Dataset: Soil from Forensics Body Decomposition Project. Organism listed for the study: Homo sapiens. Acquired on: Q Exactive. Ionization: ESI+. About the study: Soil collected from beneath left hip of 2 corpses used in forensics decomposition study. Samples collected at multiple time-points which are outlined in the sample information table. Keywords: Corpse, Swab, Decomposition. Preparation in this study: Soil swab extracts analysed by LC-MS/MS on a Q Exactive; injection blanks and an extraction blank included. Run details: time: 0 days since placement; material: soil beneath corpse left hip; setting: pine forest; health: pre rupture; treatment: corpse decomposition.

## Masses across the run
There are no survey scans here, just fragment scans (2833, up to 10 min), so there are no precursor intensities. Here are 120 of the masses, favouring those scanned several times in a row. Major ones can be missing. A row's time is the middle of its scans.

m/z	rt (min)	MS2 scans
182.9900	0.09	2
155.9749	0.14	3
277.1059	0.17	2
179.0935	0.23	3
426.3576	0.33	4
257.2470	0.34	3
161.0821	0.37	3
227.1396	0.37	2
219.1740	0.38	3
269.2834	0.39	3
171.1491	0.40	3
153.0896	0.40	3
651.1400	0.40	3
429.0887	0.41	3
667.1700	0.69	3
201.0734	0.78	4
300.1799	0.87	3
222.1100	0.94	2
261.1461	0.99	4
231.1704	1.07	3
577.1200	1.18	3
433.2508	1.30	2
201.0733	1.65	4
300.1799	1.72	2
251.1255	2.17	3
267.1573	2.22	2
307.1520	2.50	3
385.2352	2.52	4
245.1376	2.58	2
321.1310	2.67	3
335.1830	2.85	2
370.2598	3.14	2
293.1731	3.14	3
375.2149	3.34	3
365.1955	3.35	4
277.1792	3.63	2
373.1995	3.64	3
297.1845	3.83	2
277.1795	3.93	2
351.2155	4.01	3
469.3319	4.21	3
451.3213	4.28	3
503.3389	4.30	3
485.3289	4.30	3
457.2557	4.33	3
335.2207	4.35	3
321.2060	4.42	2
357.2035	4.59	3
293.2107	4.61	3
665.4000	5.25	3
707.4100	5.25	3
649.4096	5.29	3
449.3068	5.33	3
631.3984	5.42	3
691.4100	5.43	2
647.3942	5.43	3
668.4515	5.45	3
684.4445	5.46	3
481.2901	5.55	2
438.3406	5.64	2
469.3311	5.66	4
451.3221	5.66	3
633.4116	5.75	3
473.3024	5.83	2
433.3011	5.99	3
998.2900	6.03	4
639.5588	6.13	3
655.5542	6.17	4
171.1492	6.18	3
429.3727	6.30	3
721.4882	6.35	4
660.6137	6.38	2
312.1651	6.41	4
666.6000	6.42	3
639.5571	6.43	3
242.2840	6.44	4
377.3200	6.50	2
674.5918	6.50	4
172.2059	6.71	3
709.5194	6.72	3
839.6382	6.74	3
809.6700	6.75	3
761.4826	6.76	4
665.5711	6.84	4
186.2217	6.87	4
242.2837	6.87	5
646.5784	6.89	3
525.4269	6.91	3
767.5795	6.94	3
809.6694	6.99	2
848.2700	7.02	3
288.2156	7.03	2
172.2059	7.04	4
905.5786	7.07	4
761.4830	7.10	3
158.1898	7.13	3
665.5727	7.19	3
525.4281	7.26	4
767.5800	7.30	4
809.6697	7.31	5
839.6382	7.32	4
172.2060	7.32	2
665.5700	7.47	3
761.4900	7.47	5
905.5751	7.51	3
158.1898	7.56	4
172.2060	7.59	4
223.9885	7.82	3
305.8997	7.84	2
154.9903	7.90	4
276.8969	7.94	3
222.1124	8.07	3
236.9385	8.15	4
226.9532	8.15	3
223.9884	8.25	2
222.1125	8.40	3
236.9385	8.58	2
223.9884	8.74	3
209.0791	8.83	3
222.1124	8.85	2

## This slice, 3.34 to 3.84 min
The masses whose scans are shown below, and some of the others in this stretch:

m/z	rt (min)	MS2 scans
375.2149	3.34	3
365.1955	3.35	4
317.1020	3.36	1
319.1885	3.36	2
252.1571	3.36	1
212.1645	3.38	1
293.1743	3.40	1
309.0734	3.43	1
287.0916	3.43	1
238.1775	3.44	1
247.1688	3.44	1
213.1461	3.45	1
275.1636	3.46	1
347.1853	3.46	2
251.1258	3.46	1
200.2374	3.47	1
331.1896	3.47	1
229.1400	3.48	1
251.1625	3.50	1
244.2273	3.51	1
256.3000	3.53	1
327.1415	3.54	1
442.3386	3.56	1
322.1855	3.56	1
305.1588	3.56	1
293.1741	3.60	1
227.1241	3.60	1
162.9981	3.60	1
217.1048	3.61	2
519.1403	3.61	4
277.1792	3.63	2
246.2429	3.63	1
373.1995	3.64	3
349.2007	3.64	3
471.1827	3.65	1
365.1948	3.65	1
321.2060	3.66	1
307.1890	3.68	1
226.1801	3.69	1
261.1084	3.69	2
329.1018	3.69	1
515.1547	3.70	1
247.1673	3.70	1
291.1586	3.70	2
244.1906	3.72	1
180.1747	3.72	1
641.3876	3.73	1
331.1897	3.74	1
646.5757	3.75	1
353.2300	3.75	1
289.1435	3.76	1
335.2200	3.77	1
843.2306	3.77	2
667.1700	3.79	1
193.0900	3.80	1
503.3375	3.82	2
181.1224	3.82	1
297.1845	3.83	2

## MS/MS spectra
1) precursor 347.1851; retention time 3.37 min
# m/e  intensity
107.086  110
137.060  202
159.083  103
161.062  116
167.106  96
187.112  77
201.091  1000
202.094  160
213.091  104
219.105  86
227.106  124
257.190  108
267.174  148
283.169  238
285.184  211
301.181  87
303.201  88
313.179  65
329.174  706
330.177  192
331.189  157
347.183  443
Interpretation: Composition C20H27O5+; not identified further. Estimated probability 1.00. Likely class: Prenol lipids.
Peak formulas, by exact mass: 107.086 C8H11+; 137.060 C8H9O2+; 167.106 C10H15O2+; 187.112 C13H15O+; 201.091 C13H13O2+; 213.091 C14H13O2+; 227.106 C15H15O2+; 257.190 C18H25O+ (loss of C2H2O4); 267.174 C19H23O+ (loss of CH4O4); 283.169 C19H23O2+ (loss of CH2O2 + H2O); 285.184 C19H25O2+ (loss of CH2O3); 301.181 C19H25O3+ (loss of CH2O2); 329.174 C20H25O4+ (loss of H2O); 347.183 precursor

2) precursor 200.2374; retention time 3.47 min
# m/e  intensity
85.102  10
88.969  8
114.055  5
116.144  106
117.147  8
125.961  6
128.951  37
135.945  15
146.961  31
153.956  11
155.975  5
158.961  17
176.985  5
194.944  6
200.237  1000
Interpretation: Composition C13H30N+; not identified further.

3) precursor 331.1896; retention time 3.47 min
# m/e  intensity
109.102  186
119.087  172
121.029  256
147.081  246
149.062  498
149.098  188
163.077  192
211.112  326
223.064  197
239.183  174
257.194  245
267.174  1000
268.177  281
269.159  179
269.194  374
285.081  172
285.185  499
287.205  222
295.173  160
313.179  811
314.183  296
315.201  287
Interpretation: Neutral losses: H2O to 313.179, CH2O2 to 285.185, CH2O2 + H2O to 267.174. Tentative formulas, best first: C20H27O4+, score 0.86. If right, neutral C20H26O4, [M+H]+. Assuming C20H27O4+: fragments: 313.179 C20H25O3+, 285.185 C19H25O2+, 267.174 C19H23O+, 211.112 C15H15O+, 147.081 C10H11O+, 121.029 C7H5O2+, 109.102 C8H13+.

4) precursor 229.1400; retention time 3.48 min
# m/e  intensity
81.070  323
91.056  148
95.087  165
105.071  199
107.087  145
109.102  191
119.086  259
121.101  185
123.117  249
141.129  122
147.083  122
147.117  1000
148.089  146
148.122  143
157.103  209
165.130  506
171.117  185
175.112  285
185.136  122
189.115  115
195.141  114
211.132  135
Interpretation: Unknown.

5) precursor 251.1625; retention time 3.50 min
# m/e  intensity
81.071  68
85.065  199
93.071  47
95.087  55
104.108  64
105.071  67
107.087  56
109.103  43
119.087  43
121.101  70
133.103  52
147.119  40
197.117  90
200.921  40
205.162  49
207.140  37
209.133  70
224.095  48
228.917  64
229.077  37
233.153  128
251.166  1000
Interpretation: Composition C15H23O3+; not identified further. A better scan would help confirm this.

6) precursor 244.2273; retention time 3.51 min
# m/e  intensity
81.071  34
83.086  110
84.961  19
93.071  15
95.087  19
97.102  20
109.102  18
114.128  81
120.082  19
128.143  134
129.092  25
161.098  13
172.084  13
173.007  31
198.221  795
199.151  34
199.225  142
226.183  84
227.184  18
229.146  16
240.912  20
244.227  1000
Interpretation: Ion C14H30NO2+, likely [M+H]+ of C14H29NO2; structure open. Estimated probability 0.81. Likely class: Carboxylic acids and derivatives.
Structure candidates for C14H29NO2 [M+H]+, most likely first: CCCCCCCCNC(C(=O)O)C(C)CC 24%; 2-Amino-tetradecanoic acid, CCCCCCCCCCCCC(N)C(=O)O 5%; CCCCCCNC(CCCCCC)C(=O)O (in silico) 3%; CCCCCCCNC(CCCCC)C(=O)O (in silico) 3%; not listed 65%
Peak formulas, by exact mass: 81.071 C6H9+; 83.086 C6H11+; 114.128 C7H16N+; 128.143 C8H18N+; 198.221 C13H28N+ (loss of CH2O2); 244.227 precursor

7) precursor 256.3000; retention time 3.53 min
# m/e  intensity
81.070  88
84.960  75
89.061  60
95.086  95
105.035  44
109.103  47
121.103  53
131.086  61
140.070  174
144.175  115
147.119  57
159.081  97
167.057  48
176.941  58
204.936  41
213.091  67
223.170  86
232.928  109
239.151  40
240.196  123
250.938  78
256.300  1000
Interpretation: Ion formula probably C17H38N+. A better scan would help confirm this.

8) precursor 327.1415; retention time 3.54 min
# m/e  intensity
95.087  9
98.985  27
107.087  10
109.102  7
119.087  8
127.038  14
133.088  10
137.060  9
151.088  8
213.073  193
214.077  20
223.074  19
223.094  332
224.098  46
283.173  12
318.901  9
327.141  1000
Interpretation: Ion C14H24NaO7+, likely [M+Na]+ of C14H24O7; structure open. Estimated probability 0.94.
Structure candidates for C14H24O7 [M+Na]+, most likely first: CCOC(=O)CC(C)OC(=O)CC(C)OC(=O)CC(C)O 35%; not listed 65%
Peak formulas, by exact mass: 127.038 C6H7O3+; 213.073 C8H14NaO5+; 223.094 C10H16NaO4+; 327.141 precursor

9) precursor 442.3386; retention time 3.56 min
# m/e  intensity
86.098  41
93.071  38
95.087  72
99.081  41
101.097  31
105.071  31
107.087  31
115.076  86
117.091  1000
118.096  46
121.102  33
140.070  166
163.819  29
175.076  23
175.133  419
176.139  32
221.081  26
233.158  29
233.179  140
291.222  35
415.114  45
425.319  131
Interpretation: [M+NH4]+ of C21H44O8; best candidate, uncertain: PPG (7), CC(O)COC(C)COC(C)COC(C)COC(C)COC(C)COC(C)CO. Estimated probability 0.63. Likely class: Organooxygen compounds. A better scan would help confirm this.
Structure candidates for C21H44O8 [M+NH4]+, most likely first: PPG (7), CC(O)COC(C)COC(C)COC(C)COC(C)COC(C)COC(C)CO 63%; CC(O)COCC(C)OCC(C)OCC(C)OCC(C)OCC(C)OCC(C)O 3%; not listed 34%
Peak formulas, by exact mass: 95.087 C7H11+; 99.081 C6H11O+; 115.076 C6H11O2+; 117.091 C6H13O2+; 175.133 C9H19O3+; 233.179 C15H23NO+•

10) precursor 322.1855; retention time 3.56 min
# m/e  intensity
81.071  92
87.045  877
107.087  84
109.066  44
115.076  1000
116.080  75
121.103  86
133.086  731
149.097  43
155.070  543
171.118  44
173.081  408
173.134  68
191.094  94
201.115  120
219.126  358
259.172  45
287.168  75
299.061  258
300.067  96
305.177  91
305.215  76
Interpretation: Elutes with scan 8, and together they fit one molecule, C14H24O7, as [M+Na]+ there and [M+NH4]+ here. That would make the ion C14H28NO7+.
Peak formulas, by exact mass: 87.045 C4H7O2+; 115.076 C6H11O2+; 155.070 C8H11O3+; 171.118 C13H15+; 173.081 C8H13O4+; 201.115 C13H15NO+•; 219.126 C13H17NO2+•

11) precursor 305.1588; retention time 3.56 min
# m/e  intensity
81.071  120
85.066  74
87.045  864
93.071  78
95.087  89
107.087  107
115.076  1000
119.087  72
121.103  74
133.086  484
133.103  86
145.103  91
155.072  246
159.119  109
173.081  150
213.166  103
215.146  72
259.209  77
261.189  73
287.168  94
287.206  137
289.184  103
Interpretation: Comes out with scan 8, and together they fit one molecule, C14H24O7, as [M+Na]+ there and [M+H]+ here. [M+H]+ of C14H24O7; best candidate, uncertain: CCOC(=O)CC(C)OC(=O)CC(C)OC(=O)CC(C)O. A better scan would help confirm this. Estimated probability 0.59.
Structure candidates for C14H24O7 [M+H]+, most likely first: CCOC(=O)CC(C)OC(=O)CC(C)OC(=O)CC(C)O 59%; not listed 41%
Peak formulas, by exact mass: 87.045 C4H7O2+; 115.076 C6H11O2+; 173.081 C8H13O4+

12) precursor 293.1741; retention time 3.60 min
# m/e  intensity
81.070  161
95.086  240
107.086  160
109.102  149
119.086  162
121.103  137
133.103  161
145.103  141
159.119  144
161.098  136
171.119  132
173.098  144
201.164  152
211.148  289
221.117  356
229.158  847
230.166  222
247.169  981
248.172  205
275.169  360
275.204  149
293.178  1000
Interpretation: Neutral losses: CH2O2 to 247.169, CH2O2 + H2O to 229.158. By mass alone: 119.086 C9H11+, 109.102 C8H13+, 107.086 C8H11+, 95.086 C7H11+, 81.070 C6H9+.

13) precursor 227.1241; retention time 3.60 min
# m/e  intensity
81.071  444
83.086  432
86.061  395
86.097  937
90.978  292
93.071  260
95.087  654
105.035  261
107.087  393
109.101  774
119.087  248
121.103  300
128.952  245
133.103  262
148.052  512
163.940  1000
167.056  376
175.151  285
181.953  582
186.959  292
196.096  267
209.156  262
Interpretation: By mass alone: 83.086 C6H11+.

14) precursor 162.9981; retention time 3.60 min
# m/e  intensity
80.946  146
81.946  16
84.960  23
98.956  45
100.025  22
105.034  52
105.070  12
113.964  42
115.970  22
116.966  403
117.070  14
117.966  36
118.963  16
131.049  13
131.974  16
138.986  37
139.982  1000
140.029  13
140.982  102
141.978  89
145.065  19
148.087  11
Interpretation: Reads as inorganic or metal-containing ion. Estimated probability 0.80.

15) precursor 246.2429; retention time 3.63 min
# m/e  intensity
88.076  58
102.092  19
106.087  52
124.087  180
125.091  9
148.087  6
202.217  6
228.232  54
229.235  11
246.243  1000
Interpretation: Composition C14H32NO2+; not identified further. Estimated probability 0.99. Likely class: Fatty Acyls.
Peak formulas, by exact mass: 228.232 C14H30NO+ (loss of H2O); 246.243 precursor

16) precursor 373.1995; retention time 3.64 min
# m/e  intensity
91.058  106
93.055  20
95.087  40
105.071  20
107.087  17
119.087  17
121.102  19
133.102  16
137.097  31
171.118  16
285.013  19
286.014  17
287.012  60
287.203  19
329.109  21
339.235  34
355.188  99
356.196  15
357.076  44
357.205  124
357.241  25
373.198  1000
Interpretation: Ion formula probably C20H30NaO5+.

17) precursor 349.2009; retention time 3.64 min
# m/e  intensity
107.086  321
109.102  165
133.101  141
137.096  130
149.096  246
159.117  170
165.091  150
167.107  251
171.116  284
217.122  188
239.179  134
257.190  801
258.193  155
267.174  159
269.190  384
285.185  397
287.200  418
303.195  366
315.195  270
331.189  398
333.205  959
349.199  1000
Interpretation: Composition C20H29O5+; not identified further. Estimated probability 1.00.
Peak formulas, by exact mass: 107.086 C8H11+; 109.102 C8H13+; 137.096 C9H13O+; 149.096 C10H13O+; 159.117 C12H15+; 165.091 C10H13O2+; 167.107 C10H15O2+; 171.116 C13H15+; 217.122 C14H17O2+; 239.179 C18H23+; 257.190 C18H25O+ (loss of C2H4O4); 267.174 C19H23O+; 269.190 C19H25O+ (loss of CH4O4); 285.185 C19H25O2+ (loss of CH2O2 + H2O); 287.200 C19H27O2+ (loss of CH2O3); 303.195 C19H27O3+ (loss of CH2O2); 331.189 C20H27O4+ (loss of H2O); 349.199 precursor

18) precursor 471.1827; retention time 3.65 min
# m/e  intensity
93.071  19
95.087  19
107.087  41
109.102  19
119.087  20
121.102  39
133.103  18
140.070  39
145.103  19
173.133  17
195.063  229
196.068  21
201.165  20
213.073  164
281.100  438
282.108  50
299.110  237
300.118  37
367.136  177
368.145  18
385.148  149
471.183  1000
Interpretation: [M+Na]+ of C20H32O11, probably CC(O)CC(=O)OC(C)CC(=O)OC(C)CC(=O)OC(C)CC(=O)OC(C)CC(=O)O. Estimated probability 0.75. Likely class: Carboxylic acids and derivatives.
Structure candidates for C20H32O11 [M+Na]+, most likely first: CC(O)CC(=O)OC(C)CC(=O)OC(C)CC(=O)OC(C)CC(=O)OC(C)CC(=O)O 75%; not listed 25%
Peak formulas, by exact mass: 195.063 C8H12NaO4+; 213.073 C8H14NaO5+; 281.100 C12H18NaO6+; 299.110 C12H20NaO7+; 367.136 C16H24NaO8+; 471.183 precursor

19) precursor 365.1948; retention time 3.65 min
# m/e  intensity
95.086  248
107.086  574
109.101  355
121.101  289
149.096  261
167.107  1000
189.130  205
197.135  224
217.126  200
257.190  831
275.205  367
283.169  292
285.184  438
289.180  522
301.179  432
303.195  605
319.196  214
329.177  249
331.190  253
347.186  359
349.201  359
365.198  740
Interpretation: Neutral losses: H2O to 347.186, CH2O2 + H2O to 301.179. Tentative formulas, best first: C20H29O6+, score 0.86. If right, neutral C20H28O6, [M+H]+. Assuming C20H29O6+: fragments: 347.186 C20H27O5+, 303.195 C19H27O3+, 301.179 C19H25O3+, 289.180 C18H25O3+, 285.184 C19H25O2+, 283.169 C19H23O2+, 257.190 C18H25O+, 167.107 C10H15O2+, 149.096 C10H13O+, 109.101 C8H13+, 107.086 C8H11+, 95.086 C7H11+.

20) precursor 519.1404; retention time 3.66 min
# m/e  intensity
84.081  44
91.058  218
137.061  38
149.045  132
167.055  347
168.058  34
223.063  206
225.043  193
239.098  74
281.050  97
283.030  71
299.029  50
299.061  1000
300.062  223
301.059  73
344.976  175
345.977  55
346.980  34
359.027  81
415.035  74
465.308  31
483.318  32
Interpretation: Reads as siloxane background ion. Estimated probability 0.95.

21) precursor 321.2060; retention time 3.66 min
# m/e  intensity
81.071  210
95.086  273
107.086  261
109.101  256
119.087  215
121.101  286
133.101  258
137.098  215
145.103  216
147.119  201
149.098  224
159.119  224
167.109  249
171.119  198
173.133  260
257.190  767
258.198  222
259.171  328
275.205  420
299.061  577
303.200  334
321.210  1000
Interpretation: Neutral losses: CH2O2 + H2O to 257.190. By mass alone: 173.133 C13H17+, 109.101 C8H13+, 107.086 C8H11+, 95.086 C7H11+.

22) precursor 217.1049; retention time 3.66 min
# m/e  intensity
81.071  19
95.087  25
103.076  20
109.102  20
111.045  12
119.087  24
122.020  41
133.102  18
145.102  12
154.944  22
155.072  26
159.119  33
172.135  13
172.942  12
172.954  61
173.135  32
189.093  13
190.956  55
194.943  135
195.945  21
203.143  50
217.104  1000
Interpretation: By mass alone: 103.076 C5H11O2+.

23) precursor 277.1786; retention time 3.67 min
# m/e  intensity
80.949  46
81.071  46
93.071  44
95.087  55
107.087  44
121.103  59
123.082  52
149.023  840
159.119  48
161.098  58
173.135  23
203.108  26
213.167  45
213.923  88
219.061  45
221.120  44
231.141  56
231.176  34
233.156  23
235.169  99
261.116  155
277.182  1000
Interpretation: Neutral losses: C2H2O to 235.169. Tentative formulas, best first: C17H25O3+, score 0.16.

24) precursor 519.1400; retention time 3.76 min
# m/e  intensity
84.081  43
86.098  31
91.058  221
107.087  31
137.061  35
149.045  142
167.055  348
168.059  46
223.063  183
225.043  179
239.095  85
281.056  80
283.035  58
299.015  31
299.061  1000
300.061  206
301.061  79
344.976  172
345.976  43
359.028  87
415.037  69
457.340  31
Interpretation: Reads as siloxane background ion. Estimated probability 0.95.

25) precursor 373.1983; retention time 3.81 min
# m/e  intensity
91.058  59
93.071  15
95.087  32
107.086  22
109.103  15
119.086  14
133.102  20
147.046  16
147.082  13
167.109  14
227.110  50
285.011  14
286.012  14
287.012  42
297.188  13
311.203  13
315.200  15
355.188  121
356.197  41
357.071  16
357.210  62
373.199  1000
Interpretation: Ion formula probably C20H30NaO5+.

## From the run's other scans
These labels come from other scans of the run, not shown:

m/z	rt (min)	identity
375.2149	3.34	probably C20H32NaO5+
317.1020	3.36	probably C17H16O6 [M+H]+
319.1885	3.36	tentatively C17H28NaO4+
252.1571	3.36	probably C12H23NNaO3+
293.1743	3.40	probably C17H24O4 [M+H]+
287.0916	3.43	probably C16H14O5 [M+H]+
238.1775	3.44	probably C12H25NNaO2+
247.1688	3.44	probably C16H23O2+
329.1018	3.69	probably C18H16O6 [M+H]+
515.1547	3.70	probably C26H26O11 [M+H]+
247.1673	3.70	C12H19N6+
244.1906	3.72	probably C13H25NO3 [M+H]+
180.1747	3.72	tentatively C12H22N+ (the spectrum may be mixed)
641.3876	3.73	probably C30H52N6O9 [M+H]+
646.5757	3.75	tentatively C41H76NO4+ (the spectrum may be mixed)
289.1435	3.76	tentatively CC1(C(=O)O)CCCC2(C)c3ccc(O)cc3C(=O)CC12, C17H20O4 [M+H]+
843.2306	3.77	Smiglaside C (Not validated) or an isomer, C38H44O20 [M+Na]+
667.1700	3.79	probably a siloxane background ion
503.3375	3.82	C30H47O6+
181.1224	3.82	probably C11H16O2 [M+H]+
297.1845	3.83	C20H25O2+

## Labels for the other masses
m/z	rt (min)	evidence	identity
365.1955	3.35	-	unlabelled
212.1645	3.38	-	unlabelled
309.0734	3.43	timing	probably [M+Na]+ of the molecule that gives 287.0916 (C16H14O5)
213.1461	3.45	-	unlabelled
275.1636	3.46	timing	probably [M+H-H2O]+ of the molecule that gives 293.1743 (C17H24O4)
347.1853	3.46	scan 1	C20H27O5+
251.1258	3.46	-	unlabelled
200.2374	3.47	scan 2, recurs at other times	probably C13H30N+ (perhaps background, or a peak's tail)
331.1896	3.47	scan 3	unlabelled
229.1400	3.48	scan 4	unlabelled
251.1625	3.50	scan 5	probably C15H23O3+
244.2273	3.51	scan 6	probably C14H29NO2 [M+H]+
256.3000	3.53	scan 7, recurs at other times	tentatively C17H38N+ (perhaps background, or a peak's tail)
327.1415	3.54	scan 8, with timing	probably [M+Na]+ of the molecule that gives 305.1588 (tentatively CCOC(=O)CC(C)OC(=O)CC(C)OC(=O)CC(C)O), usually a lab contaminant
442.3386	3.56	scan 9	tentatively PPG (7), C21H44O8 [M+NH4]+, usually a lab contaminant
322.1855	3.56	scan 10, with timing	probably [M+NH4]+ of the molecule that gives 305.1588 (tentatively CCOC(=O)CC(C)OC(=O)CC(C)OC(=O)CC(C)O), usually a lab contaminant
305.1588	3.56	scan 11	tentatively CCOC(=O)CC(C)OC(=O)CC(C)OC(=O)CC(C)O, C14H24O7 [M+H]+, usually a lab contaminant
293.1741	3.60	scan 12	unlabelled
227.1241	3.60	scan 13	unlabelled
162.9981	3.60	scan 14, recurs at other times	probably an inorganic or metal-containing ion (perhaps background, or a peak's tail)
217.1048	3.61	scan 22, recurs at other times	unlabelled (perhaps background, or a peak's tail)
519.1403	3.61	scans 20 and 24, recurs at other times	probably a siloxane background ion (perhaps background, or a peak's tail)
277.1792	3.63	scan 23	unlabelled
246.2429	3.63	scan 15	C14H32NO2+
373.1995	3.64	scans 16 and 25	tentatively C20H30NaO5+
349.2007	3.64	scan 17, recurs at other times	C20H29O5+ (perhaps background, or a peak's tail)
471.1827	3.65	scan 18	likely CC(O)CC(=O)OC(C)CC(=O)OC(C)CC(=O)OC(C)CC(=O)OC(C)CC(=O)O, C20H32O11 [M+Na]+
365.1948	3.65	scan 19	unlabelled
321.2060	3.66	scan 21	unlabelled
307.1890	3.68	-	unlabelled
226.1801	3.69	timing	probably [M+H-H2O]+ of the molecule that gives 244.1906 (C13H25NO3)
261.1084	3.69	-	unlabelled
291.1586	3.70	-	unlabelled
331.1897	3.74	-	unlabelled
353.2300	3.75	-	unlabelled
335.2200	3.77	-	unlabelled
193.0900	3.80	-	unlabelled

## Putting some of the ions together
- At 3.40 min, 2 masses probably come from one molecule, C17H24O4: 293.1743 [M+H]+ and 275.1636 [M+H-H2O]+.
- At 3.43 min, 2 masses probably come from one molecule, C16H14O5: 287.0916 [M+H]+ and 309.0734 [M+Na]+.
- At 3.56 min, 3 masses probably come from one molecule, tentatively CCOC(=O)CC(C)OC(=O)CC(C)OC(=O)CC(C)O (C14H24O7), usually a lab contaminant: 305.1588 [M+H]+, 327.1415 [M+Na]+ and 322.1855 [M+NH4]+.
- At 3.72 min, 2 masses probably come from one molecule, C13H25NO3: 244.1906 [M+H]+ and 226.1801 [M+H-H2O]+.